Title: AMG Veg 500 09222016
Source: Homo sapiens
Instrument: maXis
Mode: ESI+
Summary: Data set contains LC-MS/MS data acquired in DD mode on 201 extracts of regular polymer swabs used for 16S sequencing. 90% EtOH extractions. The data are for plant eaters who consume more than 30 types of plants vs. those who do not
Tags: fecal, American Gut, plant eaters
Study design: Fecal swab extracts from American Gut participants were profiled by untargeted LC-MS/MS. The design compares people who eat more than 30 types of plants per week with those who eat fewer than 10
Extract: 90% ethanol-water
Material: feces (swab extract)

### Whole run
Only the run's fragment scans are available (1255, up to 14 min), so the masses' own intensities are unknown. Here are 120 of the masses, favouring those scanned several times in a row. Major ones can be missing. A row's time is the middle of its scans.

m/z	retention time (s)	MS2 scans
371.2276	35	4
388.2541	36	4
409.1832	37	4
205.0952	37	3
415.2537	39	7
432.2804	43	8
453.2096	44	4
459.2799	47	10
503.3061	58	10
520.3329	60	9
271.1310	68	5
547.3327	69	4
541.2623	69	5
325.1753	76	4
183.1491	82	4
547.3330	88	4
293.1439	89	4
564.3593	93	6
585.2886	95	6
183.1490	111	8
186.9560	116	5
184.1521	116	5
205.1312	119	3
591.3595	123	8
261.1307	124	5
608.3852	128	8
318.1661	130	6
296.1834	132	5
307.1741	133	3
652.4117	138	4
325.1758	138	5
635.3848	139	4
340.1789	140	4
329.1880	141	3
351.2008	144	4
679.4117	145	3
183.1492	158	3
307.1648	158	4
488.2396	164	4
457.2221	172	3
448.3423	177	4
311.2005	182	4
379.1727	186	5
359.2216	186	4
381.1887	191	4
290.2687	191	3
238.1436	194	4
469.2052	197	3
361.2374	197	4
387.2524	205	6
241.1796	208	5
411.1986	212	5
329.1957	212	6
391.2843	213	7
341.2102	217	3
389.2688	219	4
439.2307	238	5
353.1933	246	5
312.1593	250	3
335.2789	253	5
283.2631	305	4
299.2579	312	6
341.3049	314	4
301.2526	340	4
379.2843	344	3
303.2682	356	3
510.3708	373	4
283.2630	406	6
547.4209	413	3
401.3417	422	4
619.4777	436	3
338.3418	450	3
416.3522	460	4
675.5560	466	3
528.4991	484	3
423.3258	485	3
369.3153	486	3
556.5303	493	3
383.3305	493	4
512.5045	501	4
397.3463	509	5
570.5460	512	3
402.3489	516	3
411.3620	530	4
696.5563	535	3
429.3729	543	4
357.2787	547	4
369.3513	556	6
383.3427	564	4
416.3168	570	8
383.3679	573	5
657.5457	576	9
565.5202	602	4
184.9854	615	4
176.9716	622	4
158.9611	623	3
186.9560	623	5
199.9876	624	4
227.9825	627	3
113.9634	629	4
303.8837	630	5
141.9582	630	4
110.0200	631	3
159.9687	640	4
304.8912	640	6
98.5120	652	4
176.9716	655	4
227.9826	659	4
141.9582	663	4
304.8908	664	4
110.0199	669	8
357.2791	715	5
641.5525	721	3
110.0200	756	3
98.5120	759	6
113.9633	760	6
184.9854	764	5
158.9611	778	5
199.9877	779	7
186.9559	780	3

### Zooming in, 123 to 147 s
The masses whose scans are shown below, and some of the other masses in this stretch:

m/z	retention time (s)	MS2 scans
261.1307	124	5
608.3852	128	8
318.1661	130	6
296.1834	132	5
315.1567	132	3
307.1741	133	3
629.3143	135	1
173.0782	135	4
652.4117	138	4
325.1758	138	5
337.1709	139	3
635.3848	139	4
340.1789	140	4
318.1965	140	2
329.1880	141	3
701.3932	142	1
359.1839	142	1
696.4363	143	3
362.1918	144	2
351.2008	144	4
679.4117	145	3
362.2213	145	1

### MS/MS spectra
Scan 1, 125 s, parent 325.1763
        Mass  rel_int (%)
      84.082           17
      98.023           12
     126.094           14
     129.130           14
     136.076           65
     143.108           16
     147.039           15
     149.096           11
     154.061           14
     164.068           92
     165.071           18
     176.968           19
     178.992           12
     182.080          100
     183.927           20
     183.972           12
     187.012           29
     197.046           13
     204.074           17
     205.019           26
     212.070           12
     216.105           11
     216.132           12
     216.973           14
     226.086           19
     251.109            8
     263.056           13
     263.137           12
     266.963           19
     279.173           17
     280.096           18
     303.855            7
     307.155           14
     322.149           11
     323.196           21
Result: Tentative composition C16H25N2O5+. This spectrum alone may not be enough to confirm it.

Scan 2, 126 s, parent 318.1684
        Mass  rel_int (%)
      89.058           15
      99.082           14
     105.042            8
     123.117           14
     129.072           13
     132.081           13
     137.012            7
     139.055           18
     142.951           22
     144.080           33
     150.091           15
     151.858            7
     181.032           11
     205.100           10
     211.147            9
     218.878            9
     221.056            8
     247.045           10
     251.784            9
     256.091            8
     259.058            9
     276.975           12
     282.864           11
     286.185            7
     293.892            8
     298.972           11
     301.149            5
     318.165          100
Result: By mass alone: 150.091 C9H12NO+, 144.080 C10H10N+, 132.081 C9H10N+, 123.117 C9H15+.

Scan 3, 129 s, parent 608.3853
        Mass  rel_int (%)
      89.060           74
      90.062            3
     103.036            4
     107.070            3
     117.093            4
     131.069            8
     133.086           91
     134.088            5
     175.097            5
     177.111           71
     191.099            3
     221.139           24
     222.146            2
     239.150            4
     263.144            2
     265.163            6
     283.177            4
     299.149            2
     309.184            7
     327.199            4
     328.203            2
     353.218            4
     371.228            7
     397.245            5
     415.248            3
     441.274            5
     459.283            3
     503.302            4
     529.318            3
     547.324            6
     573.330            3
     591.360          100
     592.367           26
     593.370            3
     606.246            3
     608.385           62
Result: Composition C26H58NO14+; not identified further. (p = 1.00).
Peak formulas, by exact mass: m/z 89.060 C4H9O2+; m/z 131.069 C6H11O3+; m/z 133.086 C6H13O3+; m/z 175.097 C8H15O4+; m/z 177.111 C8H17O4+; m/z 221.139 C10H21O5+; m/z 265.163 C12H25O6+; m/z 309.184 C21H25O2+; m/z 608.385 C26H58NO14+ (precursor)

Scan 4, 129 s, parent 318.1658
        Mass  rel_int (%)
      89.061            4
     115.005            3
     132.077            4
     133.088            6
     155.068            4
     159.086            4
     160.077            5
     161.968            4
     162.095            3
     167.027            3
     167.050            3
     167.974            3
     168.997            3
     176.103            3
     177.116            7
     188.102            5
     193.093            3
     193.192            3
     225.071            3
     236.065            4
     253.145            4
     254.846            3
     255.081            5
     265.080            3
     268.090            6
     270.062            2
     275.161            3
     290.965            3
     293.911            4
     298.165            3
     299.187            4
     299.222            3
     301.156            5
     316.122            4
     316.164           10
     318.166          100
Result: Tentative composition C13H24N3O6+. This spectrum alone may not be enough to confirm it.

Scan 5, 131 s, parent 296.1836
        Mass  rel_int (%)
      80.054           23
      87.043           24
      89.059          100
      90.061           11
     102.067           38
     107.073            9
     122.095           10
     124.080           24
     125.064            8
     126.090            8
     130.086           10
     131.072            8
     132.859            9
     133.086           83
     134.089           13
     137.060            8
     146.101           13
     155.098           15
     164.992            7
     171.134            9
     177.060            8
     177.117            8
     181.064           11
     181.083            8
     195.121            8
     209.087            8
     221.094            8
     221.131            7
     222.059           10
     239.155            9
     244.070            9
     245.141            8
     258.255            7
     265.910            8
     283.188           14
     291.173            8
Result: By mass alone: 133.086 C6H13O3+, 130.086 C6H12NO2+, 89.059 C4H9O2+, 87.043 C4H7O2+. Possible markers: 133.086 (polyethylene glycol unit), 89.059 (polyethylene glycol unit).

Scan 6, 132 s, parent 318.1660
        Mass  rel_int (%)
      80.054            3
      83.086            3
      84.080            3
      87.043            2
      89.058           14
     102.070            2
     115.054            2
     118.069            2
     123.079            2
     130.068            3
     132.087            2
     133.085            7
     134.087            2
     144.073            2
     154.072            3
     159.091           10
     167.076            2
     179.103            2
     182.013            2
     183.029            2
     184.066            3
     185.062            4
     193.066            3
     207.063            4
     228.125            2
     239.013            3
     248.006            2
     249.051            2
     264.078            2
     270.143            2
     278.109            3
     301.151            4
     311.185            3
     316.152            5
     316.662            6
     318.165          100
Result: Tentative composition C13H24N3O6+. This spectrum alone may not be enough to confirm it.

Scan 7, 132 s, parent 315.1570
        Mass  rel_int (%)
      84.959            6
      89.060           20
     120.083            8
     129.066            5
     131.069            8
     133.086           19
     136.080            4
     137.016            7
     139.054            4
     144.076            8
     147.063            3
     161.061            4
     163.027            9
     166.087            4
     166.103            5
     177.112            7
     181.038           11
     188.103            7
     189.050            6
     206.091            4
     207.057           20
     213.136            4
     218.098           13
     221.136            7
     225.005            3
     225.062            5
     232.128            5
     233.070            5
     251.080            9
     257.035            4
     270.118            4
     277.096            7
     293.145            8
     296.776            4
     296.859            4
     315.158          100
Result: By mass alone: 144.076 C5H10N3O2+, 133.086 C6H13O3+, 129.066 C5H9N2O2+, 89.060 C4H9O2+. Possible markers: 133.086 (polyethylene glycol unit), 89.060 (polyethylene glycol unit).

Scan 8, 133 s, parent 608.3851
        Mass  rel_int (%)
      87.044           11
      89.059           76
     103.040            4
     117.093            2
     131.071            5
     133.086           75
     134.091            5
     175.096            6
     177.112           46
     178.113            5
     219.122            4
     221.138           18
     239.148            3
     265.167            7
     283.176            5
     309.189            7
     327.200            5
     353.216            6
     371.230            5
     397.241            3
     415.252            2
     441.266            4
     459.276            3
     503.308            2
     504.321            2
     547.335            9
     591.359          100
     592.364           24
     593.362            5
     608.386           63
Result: [M+NH4]+ of C26H54O14, probably HO-PEG13-OH, OCCOCCOCCOCCOCCOCCOCCOCCOCCOCCOCCOCCOCCO. (p = 0.86). Class: Organooxygen compounds.
Candidates for C26H54O14 [M+NH4]+, with the chance of each: HO-PEG13-OH, OCCOCCOCCOCCOCCOCCOCCOCCOCCOCCOCCOCCOCCO (86%); something else (14%)
Peak formulas, by exact mass: m/z 87.044 C4H7O2+; m/z 89.059 C4H9O2+ from *CCOCCO; m/z 131.071 C6H11O3+; m/z 133.086 C6H13O3+ from *CCOCCOCCO; m/z 175.096 C8H15O4+; m/z 177.112 C8H17O4+ from *CCOCCOCCOCCO; m/z 221.138 C10H21O5+ from *CCOCCOCCOCCOCCO; m/z 309.189 C14H29O7+ from *CCOCCOCCOCCOCCOCCOCCO; m/z 327.200 C14H31O8+ from *OCCOCCOCCOCCOCCOCCOCCO; m/z 591.359 C26H55O14+ loss of NH3; m/z 608.386 C26H58NO14+ (precursor)

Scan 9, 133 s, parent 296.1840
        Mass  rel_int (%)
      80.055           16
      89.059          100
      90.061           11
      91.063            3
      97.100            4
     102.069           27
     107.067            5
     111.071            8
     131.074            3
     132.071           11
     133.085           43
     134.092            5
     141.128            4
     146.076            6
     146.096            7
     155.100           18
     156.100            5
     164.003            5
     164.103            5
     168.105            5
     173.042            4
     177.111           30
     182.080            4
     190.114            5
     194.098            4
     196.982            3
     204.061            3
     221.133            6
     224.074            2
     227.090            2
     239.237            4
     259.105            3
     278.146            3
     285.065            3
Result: By mass alone: 146.096 C10H12N+, 89.059 C4H9O2+. Possible markers: 89.059 (polyethylene glycol unit).

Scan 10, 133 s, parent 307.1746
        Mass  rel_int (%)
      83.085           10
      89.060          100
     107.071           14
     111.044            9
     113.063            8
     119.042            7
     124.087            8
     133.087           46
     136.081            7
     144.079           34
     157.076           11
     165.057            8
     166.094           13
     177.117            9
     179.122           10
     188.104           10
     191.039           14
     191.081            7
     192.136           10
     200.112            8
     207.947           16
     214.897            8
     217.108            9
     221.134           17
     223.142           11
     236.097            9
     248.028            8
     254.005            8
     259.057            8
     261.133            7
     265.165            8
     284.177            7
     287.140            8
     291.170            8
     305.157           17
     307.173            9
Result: By mass alone: 124.087 C6H10N3+, 111.044 C6H7O2+, 89.060 C4H9O2+, 83.085 C6H11+. Possible markers: 89.060 (polyethylene glycol unit).

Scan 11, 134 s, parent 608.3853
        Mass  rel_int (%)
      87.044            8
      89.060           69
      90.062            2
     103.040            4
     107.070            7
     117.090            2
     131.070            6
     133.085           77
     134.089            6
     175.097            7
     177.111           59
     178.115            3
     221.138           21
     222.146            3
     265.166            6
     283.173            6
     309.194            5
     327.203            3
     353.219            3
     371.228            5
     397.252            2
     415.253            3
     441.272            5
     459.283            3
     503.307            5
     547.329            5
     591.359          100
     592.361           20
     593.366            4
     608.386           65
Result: [M+NH4]+ of C26H54O14, probably HO-PEG13-OH, OCCOCCOCCOCCOCCOCCOCCOCCOCCOCCOCCOCCOCCO. (p = 0.86).
Candidates for C26H54O14 [M+NH4]+, with the chance of each: HO-PEG13-OH, OCCOCCOCCOCCOCCOCCOCCOCCOCCOCCOCCOCCOCCO (86%); something else (14%)
Peak formulas, by exact mass: m/z 87.044 C4H7O2+; m/z 89.060 C4H9O2+ from *CCOCCO; m/z 107.070 C4H11O3+ from *OCCOCCO; m/z 131.070 C6H11O3+; m/z 133.085 C6H13O3+ from *CCOCCOCCO; m/z 177.111 C8H17O4+ from *CCOCCOCCOCCO; m/z 221.138 C10H21O5+ from *CCOCCOCCOCCOCCO; m/z 503.307 C22H47O12+ from *OCCOCCOCCOCCOCCOCCOCCOCCOCCOCCOCCO; m/z 591.359 C26H55O14+ loss of NH3; m/z 608.386 C26H58NO14+ (precursor)

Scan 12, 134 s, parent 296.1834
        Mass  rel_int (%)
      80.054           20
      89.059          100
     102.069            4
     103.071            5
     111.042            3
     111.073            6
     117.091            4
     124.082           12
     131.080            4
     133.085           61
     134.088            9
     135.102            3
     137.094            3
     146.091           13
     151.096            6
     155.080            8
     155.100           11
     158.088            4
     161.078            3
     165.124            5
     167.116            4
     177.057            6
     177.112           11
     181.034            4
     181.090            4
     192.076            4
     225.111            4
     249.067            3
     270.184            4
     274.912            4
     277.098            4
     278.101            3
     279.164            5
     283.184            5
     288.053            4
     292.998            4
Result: By mass alone: 133.085 C6H13O3+, 89.059 C4H9O2+. Possible markers: 133.085 (polyethylene glycol unit), 89.059 (polyethylene glycol unit).

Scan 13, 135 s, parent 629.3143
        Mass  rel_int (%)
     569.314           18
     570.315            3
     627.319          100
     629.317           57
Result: Composition C26H54KO14+; not identified further. Another ion of the same compound would help confirm this. Some main peaks are unassigned, so the spectrum may be mixed.

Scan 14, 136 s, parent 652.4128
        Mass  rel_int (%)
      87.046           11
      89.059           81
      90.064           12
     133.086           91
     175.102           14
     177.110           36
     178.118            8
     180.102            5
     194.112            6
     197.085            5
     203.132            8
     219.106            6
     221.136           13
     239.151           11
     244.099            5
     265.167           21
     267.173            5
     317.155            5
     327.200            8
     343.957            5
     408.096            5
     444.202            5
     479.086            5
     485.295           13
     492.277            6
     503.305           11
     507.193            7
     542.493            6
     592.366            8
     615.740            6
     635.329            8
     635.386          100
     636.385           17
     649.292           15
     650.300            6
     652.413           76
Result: Composition C28H62NO15+; not identified further.

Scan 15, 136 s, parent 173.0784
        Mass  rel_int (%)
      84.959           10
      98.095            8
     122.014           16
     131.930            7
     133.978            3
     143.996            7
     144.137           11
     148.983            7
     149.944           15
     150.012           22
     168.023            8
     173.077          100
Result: Tentative composition C6H14NaO4+. This spectrum alone may not be enough to confirm it.

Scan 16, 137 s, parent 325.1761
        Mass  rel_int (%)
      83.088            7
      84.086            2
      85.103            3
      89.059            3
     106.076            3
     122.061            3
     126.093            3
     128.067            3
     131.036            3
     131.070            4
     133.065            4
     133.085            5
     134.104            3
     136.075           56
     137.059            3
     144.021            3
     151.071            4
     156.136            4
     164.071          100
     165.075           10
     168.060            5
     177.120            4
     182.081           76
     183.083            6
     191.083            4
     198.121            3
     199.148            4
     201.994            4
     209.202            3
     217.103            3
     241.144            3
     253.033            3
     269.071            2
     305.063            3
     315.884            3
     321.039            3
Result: Tentative composition C16H25N2O5+. This spectrum alone may not be enough to confirm it. (p = 0.71).
Peak formulas, by exact mass: m/z 133.065 C9H9O+; m/z 133.085 C6H13O3+; m/z 136.075 C8H10NO+; m/z 164.071 C9H10NO2+; m/z 182.081 C9H12NO3+

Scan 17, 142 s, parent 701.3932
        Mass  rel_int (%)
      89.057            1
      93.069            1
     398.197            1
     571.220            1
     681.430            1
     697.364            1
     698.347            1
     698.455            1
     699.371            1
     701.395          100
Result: Composition C30H62NaO16+; not identified further. Another ion of the same compound would help confirm this.

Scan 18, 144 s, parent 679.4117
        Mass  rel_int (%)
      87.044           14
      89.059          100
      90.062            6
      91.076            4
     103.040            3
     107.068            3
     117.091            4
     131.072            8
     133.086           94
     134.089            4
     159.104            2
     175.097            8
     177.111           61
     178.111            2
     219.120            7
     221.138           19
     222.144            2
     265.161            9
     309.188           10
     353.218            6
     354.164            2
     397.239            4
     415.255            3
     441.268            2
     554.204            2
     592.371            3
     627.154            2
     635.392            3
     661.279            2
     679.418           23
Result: Tentatively HO-PEG15-OH, OCCOCCOCCOCCOCCOCCOCCOCCOCCOCCOCCOCCOCCOCCOCCO (C30H62O16, [M+H]+). (p = 0.69).
Candidates for C30H62O16 [M+H]+, with the chance of each: HO-PEG15-OH, OCCOCCOCCOCCOCCOCCOCCOCCOCCOCCOCCOCCOCCOCCOCCO (69%); something else (31%)
Peak formulas, by exact mass: m/z 87.044 C4H7O2+; m/z 89.059 C4H9O2+; m/z 133.086 C6H13O3+; m/z 175.097 C8H15O4+; m/z 177.111 C8H17O4+; m/z 221.138 C10H21O5+; m/z 679.418 C30H63O16+ (precursor)

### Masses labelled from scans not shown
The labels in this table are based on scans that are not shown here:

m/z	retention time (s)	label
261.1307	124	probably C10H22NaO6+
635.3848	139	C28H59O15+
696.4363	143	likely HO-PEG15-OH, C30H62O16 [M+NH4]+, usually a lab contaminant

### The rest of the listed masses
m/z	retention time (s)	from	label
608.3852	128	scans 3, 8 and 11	likely HO-PEG13-OH, C26H54O14 [M+NH4]+, usually a lab contaminant
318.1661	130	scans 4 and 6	tentatively C13H24N3O6+
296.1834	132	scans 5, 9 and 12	unknown
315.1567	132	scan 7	unknown
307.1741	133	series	likely a PEG-type polymer or detergent, one of a series 44.026 Da apart in neutral mass
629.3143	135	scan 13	probably C26H54KO14+ (the spectrum may be mixed)
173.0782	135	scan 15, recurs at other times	tentatively C6H14NaO4+ (perhaps background, or a peak's tail)
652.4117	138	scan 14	probably C28H62NO15+
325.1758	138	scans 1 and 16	tentatively C16H25N2O5+
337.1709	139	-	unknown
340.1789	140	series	likely a PEG-type polymer or detergent, one of a series 44.026 Da apart in neutral mass
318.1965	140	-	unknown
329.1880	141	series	likely a PEG-type polymer or detergent, one of a series 44.026 Da apart in neutral mass
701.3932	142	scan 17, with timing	probably [M+Na]+ of the molecule that gives 696.4363 (likely HO-PEG15-OH), usually a lab contaminant
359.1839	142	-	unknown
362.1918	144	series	likely a PEG-type polymer or detergent, one of a series 44.026 Da apart in neutral mass
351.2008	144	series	likely a PEG-type polymer or detergent, one of a series 44.026 Da apart in neutral mass
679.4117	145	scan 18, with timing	probably [M+H]+ of the molecule that gives 696.4363 (likely HO-PEG15-OH), usually a lab contaminant
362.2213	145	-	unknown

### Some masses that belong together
- At 143 s, 3 masses probably come from one molecule, likely HO-PEG15-OH (C30H62O16), usually a lab contaminant: 696.4363 [M+NH4]+, 679.4117 [M+H]+ and 701.3932 [M+Na]+.